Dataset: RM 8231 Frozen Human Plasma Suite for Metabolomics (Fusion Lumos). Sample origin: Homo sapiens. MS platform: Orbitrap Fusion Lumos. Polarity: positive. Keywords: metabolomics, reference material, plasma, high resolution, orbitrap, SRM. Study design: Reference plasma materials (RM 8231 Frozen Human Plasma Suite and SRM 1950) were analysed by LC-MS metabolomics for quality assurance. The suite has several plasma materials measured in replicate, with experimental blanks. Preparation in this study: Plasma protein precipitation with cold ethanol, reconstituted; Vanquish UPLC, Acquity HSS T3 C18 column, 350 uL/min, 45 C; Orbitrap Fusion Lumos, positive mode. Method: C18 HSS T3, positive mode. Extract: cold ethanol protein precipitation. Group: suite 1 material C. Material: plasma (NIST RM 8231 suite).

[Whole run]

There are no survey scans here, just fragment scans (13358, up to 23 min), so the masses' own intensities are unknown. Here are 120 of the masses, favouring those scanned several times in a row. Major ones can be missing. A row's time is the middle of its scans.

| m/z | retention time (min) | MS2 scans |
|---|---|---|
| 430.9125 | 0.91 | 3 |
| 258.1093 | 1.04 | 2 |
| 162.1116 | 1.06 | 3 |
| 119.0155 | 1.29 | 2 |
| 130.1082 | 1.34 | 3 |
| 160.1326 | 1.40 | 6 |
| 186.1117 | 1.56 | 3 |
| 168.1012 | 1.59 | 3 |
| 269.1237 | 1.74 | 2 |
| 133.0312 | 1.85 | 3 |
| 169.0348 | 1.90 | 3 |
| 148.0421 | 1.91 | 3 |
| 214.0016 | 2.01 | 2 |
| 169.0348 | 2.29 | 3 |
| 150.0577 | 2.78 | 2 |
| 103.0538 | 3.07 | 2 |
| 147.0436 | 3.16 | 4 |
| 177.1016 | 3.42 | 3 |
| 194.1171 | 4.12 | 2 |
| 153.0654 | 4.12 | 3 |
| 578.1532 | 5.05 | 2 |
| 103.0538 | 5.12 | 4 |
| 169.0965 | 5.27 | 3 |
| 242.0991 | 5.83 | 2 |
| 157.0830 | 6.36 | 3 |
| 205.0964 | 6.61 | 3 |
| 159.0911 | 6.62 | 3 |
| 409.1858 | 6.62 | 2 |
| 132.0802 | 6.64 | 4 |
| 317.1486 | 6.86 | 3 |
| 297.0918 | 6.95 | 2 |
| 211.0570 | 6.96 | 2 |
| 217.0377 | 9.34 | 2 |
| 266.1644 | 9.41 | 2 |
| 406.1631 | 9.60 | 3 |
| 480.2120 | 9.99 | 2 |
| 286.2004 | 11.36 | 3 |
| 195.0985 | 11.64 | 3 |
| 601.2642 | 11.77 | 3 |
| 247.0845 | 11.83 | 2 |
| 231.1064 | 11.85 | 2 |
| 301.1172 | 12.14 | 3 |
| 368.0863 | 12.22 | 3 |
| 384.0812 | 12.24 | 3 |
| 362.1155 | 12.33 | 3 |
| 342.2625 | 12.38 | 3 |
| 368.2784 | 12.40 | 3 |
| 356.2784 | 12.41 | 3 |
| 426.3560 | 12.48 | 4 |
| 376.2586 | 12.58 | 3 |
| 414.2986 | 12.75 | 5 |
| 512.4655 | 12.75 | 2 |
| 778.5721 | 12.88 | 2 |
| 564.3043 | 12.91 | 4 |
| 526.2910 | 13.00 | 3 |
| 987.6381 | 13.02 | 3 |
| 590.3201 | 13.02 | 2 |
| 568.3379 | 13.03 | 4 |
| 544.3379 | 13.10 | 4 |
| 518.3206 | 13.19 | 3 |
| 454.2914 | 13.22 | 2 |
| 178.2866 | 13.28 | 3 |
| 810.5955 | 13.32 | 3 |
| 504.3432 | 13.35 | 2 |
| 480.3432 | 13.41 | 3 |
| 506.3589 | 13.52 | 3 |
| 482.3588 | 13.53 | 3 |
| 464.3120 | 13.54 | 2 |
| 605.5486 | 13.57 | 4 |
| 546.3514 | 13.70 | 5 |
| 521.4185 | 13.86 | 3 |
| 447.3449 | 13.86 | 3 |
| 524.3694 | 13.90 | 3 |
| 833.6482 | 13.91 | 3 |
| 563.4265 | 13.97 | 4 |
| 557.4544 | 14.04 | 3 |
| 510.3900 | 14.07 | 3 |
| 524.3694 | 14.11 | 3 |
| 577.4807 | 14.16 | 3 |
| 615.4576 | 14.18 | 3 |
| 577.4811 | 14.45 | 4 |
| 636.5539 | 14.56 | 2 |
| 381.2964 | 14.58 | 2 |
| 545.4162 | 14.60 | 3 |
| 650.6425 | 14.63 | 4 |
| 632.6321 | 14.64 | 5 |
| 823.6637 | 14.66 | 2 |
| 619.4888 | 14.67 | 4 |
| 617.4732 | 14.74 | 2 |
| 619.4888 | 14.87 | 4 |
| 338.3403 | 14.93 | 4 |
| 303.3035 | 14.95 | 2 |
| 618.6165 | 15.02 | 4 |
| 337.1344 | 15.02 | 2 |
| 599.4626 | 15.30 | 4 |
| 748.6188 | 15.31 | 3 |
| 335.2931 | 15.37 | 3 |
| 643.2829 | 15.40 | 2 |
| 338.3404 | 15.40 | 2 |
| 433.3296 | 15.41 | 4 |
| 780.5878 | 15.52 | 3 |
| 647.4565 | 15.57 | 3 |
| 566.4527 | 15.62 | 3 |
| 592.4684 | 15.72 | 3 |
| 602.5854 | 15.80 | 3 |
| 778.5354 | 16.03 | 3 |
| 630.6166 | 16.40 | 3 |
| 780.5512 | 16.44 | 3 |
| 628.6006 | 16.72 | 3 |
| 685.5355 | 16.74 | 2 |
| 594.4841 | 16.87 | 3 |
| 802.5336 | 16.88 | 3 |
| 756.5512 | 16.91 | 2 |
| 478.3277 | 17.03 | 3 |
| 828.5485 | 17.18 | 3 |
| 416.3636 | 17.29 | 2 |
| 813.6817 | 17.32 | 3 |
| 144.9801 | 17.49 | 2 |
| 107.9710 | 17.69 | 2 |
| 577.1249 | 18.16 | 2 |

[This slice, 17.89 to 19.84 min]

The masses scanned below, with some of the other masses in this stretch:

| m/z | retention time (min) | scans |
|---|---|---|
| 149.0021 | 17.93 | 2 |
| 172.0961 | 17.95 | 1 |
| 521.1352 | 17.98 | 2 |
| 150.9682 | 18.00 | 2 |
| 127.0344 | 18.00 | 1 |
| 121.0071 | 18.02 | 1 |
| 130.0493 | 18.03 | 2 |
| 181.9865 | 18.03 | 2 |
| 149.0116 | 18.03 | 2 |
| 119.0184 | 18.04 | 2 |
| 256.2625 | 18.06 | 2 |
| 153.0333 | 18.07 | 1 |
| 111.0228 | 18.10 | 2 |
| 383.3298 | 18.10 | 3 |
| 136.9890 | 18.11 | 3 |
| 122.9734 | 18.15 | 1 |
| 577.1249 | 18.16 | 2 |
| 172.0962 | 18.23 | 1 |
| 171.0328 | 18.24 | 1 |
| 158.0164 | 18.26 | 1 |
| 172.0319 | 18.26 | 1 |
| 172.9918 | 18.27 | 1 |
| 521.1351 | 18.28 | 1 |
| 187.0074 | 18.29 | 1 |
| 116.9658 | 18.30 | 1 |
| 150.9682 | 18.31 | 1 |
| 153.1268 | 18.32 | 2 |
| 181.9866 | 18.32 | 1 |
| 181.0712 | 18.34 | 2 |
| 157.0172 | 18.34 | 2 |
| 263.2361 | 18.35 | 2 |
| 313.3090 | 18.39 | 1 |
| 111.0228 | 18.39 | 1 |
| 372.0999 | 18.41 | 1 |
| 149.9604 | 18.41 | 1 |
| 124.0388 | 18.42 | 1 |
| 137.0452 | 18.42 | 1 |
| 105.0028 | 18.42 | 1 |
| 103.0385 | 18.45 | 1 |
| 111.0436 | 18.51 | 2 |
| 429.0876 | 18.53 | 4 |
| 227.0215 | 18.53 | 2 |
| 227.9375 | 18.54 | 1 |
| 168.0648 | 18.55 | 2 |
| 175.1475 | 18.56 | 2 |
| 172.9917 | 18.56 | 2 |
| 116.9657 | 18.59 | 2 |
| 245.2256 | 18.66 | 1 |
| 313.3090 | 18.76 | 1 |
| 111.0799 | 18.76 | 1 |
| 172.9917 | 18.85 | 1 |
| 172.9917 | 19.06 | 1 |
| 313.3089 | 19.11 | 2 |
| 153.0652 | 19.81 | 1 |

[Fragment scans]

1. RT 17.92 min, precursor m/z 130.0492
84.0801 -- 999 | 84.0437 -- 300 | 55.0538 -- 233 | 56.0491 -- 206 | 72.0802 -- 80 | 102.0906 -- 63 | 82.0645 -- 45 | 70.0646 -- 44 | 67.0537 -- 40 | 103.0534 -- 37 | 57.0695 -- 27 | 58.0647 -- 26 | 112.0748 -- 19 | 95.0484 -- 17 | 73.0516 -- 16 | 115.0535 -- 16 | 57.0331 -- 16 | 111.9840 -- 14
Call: C5H8NO3+; most likely C5H7NO3 as [M+H]+. No structure assigned. Much of the strong signal is not assigned to this ion.

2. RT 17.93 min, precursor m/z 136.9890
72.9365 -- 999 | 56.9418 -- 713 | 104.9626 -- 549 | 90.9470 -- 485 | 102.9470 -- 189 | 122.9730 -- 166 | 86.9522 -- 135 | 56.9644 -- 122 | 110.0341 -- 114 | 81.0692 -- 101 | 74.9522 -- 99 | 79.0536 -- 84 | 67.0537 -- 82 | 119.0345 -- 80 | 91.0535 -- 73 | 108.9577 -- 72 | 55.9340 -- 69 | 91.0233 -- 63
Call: Reads as iron adduct ion (FeC2H9O3+).

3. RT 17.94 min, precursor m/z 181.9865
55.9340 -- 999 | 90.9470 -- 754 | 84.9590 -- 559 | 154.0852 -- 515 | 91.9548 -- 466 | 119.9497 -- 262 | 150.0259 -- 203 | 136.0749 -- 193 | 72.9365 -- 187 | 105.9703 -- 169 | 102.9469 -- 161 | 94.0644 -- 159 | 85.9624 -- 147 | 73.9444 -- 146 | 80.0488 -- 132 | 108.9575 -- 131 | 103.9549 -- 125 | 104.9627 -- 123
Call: Reads as iron adduct ion (FeC3H10O5+). This scan alone may not settle the call.

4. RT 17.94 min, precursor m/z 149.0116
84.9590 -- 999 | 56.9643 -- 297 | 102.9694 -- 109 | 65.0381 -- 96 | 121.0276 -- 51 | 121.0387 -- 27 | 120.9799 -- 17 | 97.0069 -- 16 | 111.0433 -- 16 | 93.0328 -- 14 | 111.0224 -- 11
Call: Reads as calcium adduct ion (CaC3H9O4+). This scan alone may not settle the call.

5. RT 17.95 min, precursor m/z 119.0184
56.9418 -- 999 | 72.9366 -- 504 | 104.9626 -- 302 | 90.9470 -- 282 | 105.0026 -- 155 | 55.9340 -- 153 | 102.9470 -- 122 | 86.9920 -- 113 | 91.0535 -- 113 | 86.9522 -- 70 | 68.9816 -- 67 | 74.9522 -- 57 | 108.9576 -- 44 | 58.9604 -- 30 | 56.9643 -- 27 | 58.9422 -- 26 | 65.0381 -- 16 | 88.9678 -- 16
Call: Likely inorganic or metal-containing ion.

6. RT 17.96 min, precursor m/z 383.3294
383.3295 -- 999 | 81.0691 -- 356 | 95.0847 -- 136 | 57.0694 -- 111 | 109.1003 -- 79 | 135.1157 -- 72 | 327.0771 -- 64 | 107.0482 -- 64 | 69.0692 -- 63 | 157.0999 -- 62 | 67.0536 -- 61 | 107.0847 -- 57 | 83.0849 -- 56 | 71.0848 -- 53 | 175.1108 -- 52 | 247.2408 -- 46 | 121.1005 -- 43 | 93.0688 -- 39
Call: [M+H]+ of C27H42O; a weak lead is 3,5-cholestadien-7-one, CC(C)CCCC(C)C1CCC2C3C(=O)C=C4C=CCCC4(C)C3CCC12C or something close to it.
Candidates for C27H42O [M+H]+, with the chance of each:
- 3,5-cholestadien-7-one, CC(C)CCCC(C)C1CCC2C3C(=O)C=C4C=CCCC4(C)C3CCC12C (41%)
- CC(C)CCCC(C)C1CCC2C3=CC=C4CC(=O)CCC4(C)C3CCC21C (20%)
- CC(C)CCCC(C)C1CCC2C3=CC(=O)C4CC=CCC4(C)C3CCC21C (6%)
- none of these (33%)
Peaks:
- 57.0694 = C4H9+
- 67.0536 = C5H7+
- 69.0692 = C5H9+
- 71.0848 = C5H11+
- 81.0691 = C6H9+
- 83.0849 = C6H11+
- 93.0688 = C7H9+
- 95.0847 = C7H11+
- 107.0482 = C7H7O+
- 107.0847 = C8H11+
- 109.1003 = C8H13+
- 121.1005 = C9H13+
- 135.1157 = C10H15+
- 157.0999 = C12H13+
- 175.1108 = C12H15O+
- 247.2408 = C18H31+
- 383.3295 = C27H43O+ (precursor)

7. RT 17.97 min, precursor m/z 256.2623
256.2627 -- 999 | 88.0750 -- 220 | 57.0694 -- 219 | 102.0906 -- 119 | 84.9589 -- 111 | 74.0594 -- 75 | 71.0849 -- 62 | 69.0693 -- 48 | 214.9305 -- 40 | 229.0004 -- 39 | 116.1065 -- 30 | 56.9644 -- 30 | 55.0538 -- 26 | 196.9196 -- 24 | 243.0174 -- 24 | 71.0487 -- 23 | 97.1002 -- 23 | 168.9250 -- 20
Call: Likely Palmitamide, CCCCCCCCCCCCCCCC(N)=O or a close isomer (C16H33NO, [M+H]+). Class: Fatty Acyls.
Candidates for C16H33NO [M+H]+, with the chance of each:
- Palmitamide, CCCCCCCCCCCCCCCC(N)=O (32%)
- none of these (68%)
Peaks:
- 55.0538 = C4H7+
- 57.0694 = C4H9+
- 69.0693 = C5H9+
- 71.0487 = C4H7O+
- 71.0849 = C5H11+
- 74.0594 = C3H8NO+
- 88.0750 = C4H10NO+
- 97.1002 = C7H13+
- 102.0906 = C5H12NO+
- 116.1065 = C6H14NO+
- 256.2627 = C16H34NO+ (precursor)

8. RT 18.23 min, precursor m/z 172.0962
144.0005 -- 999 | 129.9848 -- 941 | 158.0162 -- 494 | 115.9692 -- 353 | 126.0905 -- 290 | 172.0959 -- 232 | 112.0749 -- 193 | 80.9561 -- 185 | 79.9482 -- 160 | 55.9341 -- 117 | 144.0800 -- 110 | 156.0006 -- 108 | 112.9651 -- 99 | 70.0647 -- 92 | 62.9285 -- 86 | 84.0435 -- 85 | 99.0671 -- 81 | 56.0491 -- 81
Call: Ion formula C8H14NO3+; adduct and structure open. Much of the strong signal is not assigned to this ion.

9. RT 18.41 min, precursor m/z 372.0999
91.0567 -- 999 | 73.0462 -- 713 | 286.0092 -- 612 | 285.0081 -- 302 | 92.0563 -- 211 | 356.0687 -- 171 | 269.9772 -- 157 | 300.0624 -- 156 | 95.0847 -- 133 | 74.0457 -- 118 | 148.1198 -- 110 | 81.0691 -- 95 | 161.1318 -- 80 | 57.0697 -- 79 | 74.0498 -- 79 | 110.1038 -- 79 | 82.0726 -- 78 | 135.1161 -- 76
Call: Fragments with one fitting formula: 161.1318 C12H17+, 135.1161 C10H15+, 95.0847 C7H11+, 81.0691 C6H9+, 57.0697 C4H9+.

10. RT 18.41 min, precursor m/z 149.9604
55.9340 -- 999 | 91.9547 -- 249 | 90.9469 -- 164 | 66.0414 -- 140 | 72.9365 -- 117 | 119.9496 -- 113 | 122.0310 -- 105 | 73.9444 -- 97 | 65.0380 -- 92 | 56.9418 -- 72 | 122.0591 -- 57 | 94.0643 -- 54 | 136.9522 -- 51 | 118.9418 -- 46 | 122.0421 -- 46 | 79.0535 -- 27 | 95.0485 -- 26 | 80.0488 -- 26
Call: Reads as iron adduct ion (FeC2H6O4+).

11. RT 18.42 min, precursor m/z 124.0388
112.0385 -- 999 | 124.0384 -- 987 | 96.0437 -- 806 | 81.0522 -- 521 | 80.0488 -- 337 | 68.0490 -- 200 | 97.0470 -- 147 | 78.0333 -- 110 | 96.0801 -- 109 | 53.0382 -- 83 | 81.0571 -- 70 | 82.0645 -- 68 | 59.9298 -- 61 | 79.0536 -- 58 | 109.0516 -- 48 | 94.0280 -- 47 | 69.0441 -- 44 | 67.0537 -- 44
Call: C6H6NO2+; most likely C6H5NO2 as [M+H]+. No structure assigned.
Peaks:
- 53.0382 = C4H5+ (C2HNO2 lost)
- 68.0490 = C4H6N+ (C2O2 lost)
- 78.0333 = C5H4N+ (CH2O2 lost)
- 80.0488 = C5H6N+ (CO2 lost)
- 94.0280 = C5H4NO+ (CH2O lost)
- 96.0437 = C5H6NO+ (CO lost)
- 124.0384 = C6H6NO2+ (precursor)

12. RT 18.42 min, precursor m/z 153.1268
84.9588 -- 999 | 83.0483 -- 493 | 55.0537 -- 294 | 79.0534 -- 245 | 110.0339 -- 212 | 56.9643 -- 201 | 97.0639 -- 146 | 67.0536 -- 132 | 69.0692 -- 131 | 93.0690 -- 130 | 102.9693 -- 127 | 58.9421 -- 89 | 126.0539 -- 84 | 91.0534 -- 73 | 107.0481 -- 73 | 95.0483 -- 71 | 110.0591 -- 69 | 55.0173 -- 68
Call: C10H17O+; most likely C10H16O as [M+H]+. No structure assigned.
Candidates for C10H16O [M+H]+, with the chance of each:
- 2,4-Decadienal, CCCCCC=CC=CC=O (18%)
- dec-1-en-4-yn-3-ol, C=CC(O)C#CCCCCC (5%)
- none of these (77%)
Peaks:
- 55.0173 = C3H3O+ (C7H14 lost)
- 55.0537 = C4H7+ (C6H10O lost)
- 67.0536 = C5H7+ (C5H10O lost)
- 69.0692 = C5H9+ (C5H8O lost)
- 79.0534 = C6H7+ (C4H10O lost)
- 83.0483 = C5H7O+ (C5H10 lost)
- 91.0534 = C7H7+
- 93.0690 = C7H9+ (C3H8O lost)
- 95.0483 = C6H7O+ (C4H10 lost)
- 97.0639 = C6H9O+ (C4H8 lost)

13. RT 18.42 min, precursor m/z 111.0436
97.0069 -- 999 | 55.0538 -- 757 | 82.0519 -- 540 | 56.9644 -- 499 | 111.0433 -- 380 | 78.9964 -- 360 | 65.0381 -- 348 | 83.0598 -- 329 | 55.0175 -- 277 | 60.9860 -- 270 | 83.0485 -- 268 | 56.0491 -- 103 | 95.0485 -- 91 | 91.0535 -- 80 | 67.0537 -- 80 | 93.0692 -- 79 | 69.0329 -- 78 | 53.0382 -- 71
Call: C6H7O2+; most likely C6H6O2 as [M+H]+. No structure assigned.

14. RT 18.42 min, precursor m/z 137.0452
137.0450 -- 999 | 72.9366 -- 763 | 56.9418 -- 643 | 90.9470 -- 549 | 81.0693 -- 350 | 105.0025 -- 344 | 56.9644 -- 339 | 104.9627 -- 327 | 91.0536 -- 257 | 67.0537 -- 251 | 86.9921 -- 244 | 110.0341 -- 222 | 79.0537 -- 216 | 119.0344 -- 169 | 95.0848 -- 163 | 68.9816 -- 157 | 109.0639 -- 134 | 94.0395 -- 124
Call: Ion formula C5H5N4O+; adduct and structure open. Much of the strong signal is not assigned to this ion.

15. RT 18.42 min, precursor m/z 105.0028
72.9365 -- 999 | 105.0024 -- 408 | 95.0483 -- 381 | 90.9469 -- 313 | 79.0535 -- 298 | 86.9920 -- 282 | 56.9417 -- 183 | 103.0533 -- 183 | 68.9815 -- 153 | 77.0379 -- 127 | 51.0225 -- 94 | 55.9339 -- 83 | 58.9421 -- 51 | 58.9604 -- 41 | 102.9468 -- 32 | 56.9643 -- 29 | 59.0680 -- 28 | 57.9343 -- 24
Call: Mass differences fit H2O to 86.9920, 2 H2O to 68.9815.

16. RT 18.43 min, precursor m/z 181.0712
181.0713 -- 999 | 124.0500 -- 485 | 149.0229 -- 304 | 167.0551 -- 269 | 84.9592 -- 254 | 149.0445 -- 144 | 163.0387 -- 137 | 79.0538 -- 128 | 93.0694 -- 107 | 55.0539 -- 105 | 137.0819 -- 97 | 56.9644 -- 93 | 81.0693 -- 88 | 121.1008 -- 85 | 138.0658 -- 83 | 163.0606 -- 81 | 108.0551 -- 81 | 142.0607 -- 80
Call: C7H9N4O2+; most likely C7H8N4O2 as [M+H]+. No structure assigned.
Candidates for C7H8N4O2 [M+H]+, with the chance of each:
- Paraxanthine, Cn1c(O)nc2ncn(C)c2c1=O (22%)
- Theophylline, Cn1c(=O)c2[nH]cnc2n(C)c1=O (15%)
- Theobromine, Cn1cnc2c1c(=O)[nH]c(=O)n2C (5%)
- none of these (58%)
Peaks:
- 55.0539 = C4H7+
- 108.0551 = C5H6N3+ (C2H3NO2 lost)
- 124.0500 = C5H6N3O+ (C2H3NO lost)
- 137.0819 = C6H9N4+ (CO2 lost)
- 138.0658 = C6H8N3O+ (HNCO lost)
- 142.0607 = C5H8N3O2+ (C2HN lost)
- 149.0445 = C6H5N4O+ (CH4O lost)
- 163.0606 = C7H7N4O+ (H2O lost)
- 167.0551 = C6H7N4O2+ (CH2 lost)
- 181.0713 = C7H9N4O2+ (precursor)

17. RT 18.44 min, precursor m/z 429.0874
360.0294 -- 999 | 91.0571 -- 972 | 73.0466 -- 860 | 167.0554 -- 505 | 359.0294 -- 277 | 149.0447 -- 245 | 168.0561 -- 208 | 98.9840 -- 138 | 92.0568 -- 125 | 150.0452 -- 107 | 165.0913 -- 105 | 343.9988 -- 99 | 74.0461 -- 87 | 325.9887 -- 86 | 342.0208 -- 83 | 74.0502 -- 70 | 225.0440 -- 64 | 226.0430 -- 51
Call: Likely siloxane background ion. This scan alone may not settle the call.

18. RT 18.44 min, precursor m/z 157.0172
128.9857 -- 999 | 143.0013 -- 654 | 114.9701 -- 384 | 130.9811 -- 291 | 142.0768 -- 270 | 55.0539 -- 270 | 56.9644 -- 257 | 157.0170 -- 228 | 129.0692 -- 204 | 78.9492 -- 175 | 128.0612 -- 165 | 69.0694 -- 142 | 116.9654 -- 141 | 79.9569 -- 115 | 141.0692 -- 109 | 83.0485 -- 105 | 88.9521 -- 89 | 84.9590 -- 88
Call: Mass differences fit C2H4 to 128.9857, C3H6 to 114.9701. Fragments with one fitting formula: 83.0485 C5H7O+.

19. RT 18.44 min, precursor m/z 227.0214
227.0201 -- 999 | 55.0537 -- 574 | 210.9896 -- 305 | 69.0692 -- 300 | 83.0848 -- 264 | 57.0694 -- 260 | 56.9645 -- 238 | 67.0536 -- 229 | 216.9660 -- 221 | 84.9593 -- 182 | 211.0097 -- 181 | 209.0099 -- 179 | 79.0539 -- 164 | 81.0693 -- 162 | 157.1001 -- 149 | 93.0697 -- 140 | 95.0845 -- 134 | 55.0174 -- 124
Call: Mass differences fit H2O to 209.0099. Candidate ion formulas, none certain: C6H11O7S+, score 0.54. Assuming C6H11O7S+: assigned ions: 210.9896 C5H7O7S+, 209.0099 C6H9O6S+, 79.0539 C6H7+, 69.0692 C5H9+, 67.0536 C5H7+, 57.0694 C4H9+, 55.0537 C4H7+, 55.0174 C3H3O+.

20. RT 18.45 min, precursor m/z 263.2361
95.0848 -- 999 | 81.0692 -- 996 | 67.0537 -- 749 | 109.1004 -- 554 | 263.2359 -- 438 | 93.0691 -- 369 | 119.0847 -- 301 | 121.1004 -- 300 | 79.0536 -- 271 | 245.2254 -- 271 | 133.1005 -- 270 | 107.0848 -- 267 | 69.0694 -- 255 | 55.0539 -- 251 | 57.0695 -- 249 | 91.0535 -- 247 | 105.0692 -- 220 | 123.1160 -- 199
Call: Ion formula C18H31O+; adduct and structure open. Class: Fatty Acyls.
Peaks:
- 55.0539 = C4H7+
- 57.0695 = C4H9+
- 67.0537 = C5H7+
- 69.0694 = C5H9+
- 79.0536 = C6H7+
- 81.0692 = C6H9+
- 91.0535 = C7H7+
- 93.0691 = C7H9+
- 95.0848 = C7H11+
- 105.0692 = C8H9+
- 107.0848 = C8H11+
- 109.1004 = C8H13+
- 119.0847 = C9H11+
- 121.1004 = C9H13+
- 123.1160 = C9H15+
- 133.1005 = C10H13+
- 245.2254 = C18H29+ (H2O lost)
- 263.2359 = C18H31O+ (precursor)

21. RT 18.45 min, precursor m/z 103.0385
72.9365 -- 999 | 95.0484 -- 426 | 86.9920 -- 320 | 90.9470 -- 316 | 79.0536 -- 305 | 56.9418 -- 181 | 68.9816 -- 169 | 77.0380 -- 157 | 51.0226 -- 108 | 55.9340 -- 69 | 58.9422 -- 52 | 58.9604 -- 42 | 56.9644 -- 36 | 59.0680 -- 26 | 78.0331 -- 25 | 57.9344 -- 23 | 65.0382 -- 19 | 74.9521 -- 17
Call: Best ion formula, uncertain: C4H7O3+. This spectrum alone may not be enough to confirm it. Much of the strong signal is not assigned to this ion.

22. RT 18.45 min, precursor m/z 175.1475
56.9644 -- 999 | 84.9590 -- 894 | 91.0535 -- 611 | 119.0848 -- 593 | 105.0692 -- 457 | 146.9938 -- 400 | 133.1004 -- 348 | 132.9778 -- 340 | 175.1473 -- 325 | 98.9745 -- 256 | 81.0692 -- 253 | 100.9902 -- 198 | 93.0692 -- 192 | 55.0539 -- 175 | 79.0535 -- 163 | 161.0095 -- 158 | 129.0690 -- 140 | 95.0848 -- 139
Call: Ion formula C13H19+; adduct and structure open.

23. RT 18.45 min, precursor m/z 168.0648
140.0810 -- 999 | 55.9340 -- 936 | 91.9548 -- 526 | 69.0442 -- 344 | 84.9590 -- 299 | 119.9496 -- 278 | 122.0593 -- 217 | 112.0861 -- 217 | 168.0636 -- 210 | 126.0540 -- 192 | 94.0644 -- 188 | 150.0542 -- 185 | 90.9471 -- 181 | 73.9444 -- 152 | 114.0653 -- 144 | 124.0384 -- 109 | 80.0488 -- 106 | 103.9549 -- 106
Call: Best ion formula, uncertain: C8H10NO3+. Much of the strong signal is not assigned to this ion.

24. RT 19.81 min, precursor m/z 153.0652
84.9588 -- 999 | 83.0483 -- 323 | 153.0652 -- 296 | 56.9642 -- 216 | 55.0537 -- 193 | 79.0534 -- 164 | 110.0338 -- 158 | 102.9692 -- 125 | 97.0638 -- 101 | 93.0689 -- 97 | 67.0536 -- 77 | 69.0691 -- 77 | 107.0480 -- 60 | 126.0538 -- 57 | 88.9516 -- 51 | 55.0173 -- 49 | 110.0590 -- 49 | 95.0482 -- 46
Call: Best ion formula, uncertain: C7H9N2O2+. This spectrum alone may not be enough to confirm it. Much of the strong signal is not assigned to this ion.

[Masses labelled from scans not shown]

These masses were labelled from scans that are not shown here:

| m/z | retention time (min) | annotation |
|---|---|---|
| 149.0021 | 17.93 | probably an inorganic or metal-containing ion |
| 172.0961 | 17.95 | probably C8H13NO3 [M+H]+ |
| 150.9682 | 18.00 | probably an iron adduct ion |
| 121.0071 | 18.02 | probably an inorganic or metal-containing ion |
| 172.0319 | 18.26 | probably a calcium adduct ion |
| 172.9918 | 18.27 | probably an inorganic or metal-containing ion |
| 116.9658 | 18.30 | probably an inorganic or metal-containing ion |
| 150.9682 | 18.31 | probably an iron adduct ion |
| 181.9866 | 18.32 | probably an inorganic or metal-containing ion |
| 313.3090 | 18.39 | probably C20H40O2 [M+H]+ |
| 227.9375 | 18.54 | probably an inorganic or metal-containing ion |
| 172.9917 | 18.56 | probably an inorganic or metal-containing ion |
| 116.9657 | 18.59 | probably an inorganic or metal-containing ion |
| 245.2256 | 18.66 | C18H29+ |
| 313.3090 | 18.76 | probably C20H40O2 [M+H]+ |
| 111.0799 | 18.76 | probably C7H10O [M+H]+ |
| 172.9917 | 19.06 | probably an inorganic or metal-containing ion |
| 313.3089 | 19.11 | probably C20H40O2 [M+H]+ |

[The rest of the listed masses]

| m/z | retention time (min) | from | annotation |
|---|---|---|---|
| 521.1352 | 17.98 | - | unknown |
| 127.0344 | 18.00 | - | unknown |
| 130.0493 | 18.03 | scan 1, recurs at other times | probably C5H7NO3 [M+H]+ (the spectrum may be mixed) (perhaps background, or a peak's tail) |
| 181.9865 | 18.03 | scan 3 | probably an iron adduct ion |
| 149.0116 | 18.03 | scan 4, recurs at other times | probably a calcium adduct ion (perhaps background, or a peak's tail) |
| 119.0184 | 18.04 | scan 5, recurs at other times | probably an inorganic or metal-containing ion (perhaps background, or a peak's tail) |
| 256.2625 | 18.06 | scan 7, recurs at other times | likely Palmitamide or an isomer, C16H33NO [M+H]+, usually a lab contaminant (perhaps background, or a peak's tail) |
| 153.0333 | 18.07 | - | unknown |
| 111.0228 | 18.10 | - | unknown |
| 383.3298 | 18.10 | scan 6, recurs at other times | tentatively 3,5-cholestadien-7-one or an isomer, C27H42O [M+H]+ (perhaps background, or a peak's tail) |
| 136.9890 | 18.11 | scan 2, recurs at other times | probably an iron adduct ion (perhaps background, or a peak's tail) |
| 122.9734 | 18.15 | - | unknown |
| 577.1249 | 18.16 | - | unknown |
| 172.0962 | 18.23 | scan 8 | probably C8H14NO3+ (the spectrum may be mixed) |
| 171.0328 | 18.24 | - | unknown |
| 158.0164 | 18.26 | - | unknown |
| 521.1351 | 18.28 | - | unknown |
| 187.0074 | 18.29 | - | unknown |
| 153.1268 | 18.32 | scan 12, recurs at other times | probably C10H16O [M+H]+ (perhaps background, or a peak's tail) |
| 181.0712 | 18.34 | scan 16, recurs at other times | probably C7H8N4O2 [M+H]+ (perhaps background, or a peak's tail) |
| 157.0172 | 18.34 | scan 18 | unknown |
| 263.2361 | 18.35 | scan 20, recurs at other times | C18H31O+ (perhaps background, or a peak's tail) |
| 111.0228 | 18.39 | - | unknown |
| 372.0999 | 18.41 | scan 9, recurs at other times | unknown (perhaps background, or a peak's tail) |
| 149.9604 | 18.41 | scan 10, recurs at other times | probably an iron adduct ion (perhaps background, or a peak's tail) |
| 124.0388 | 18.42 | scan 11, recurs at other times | probably C6H5NO2 [M+H]+ (perhaps background, or a peak's tail) |
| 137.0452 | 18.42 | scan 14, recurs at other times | probably C5H5N4O+ (the spectrum may be mixed) (perhaps background, or a peak's tail) |
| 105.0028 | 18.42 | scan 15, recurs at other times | unknown (perhaps background, or a peak's tail) |
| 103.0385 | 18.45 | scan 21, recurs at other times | tentatively C4H7O3+ (the spectrum may be mixed) (perhaps background, or a peak's tail) |
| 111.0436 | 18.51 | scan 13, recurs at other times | probably C6H6O2 [M+H]+ (perhaps background, or a peak's tail) |
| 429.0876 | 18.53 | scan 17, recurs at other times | probably a siloxane background ion (perhaps background, or a peak's tail) |
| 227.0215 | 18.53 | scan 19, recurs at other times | unknown (perhaps background, or a peak's tail) |
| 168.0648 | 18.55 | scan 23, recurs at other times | tentatively C8H10NO3+ (the spectrum may be mixed) (perhaps background, or a peak's tail) |
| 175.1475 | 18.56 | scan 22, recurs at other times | probably C13H19+ (perhaps background, or a peak's tail) |
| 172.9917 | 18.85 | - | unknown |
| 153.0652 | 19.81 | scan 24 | tentatively C7H9N2O2+ (the spectrum may be mixed) |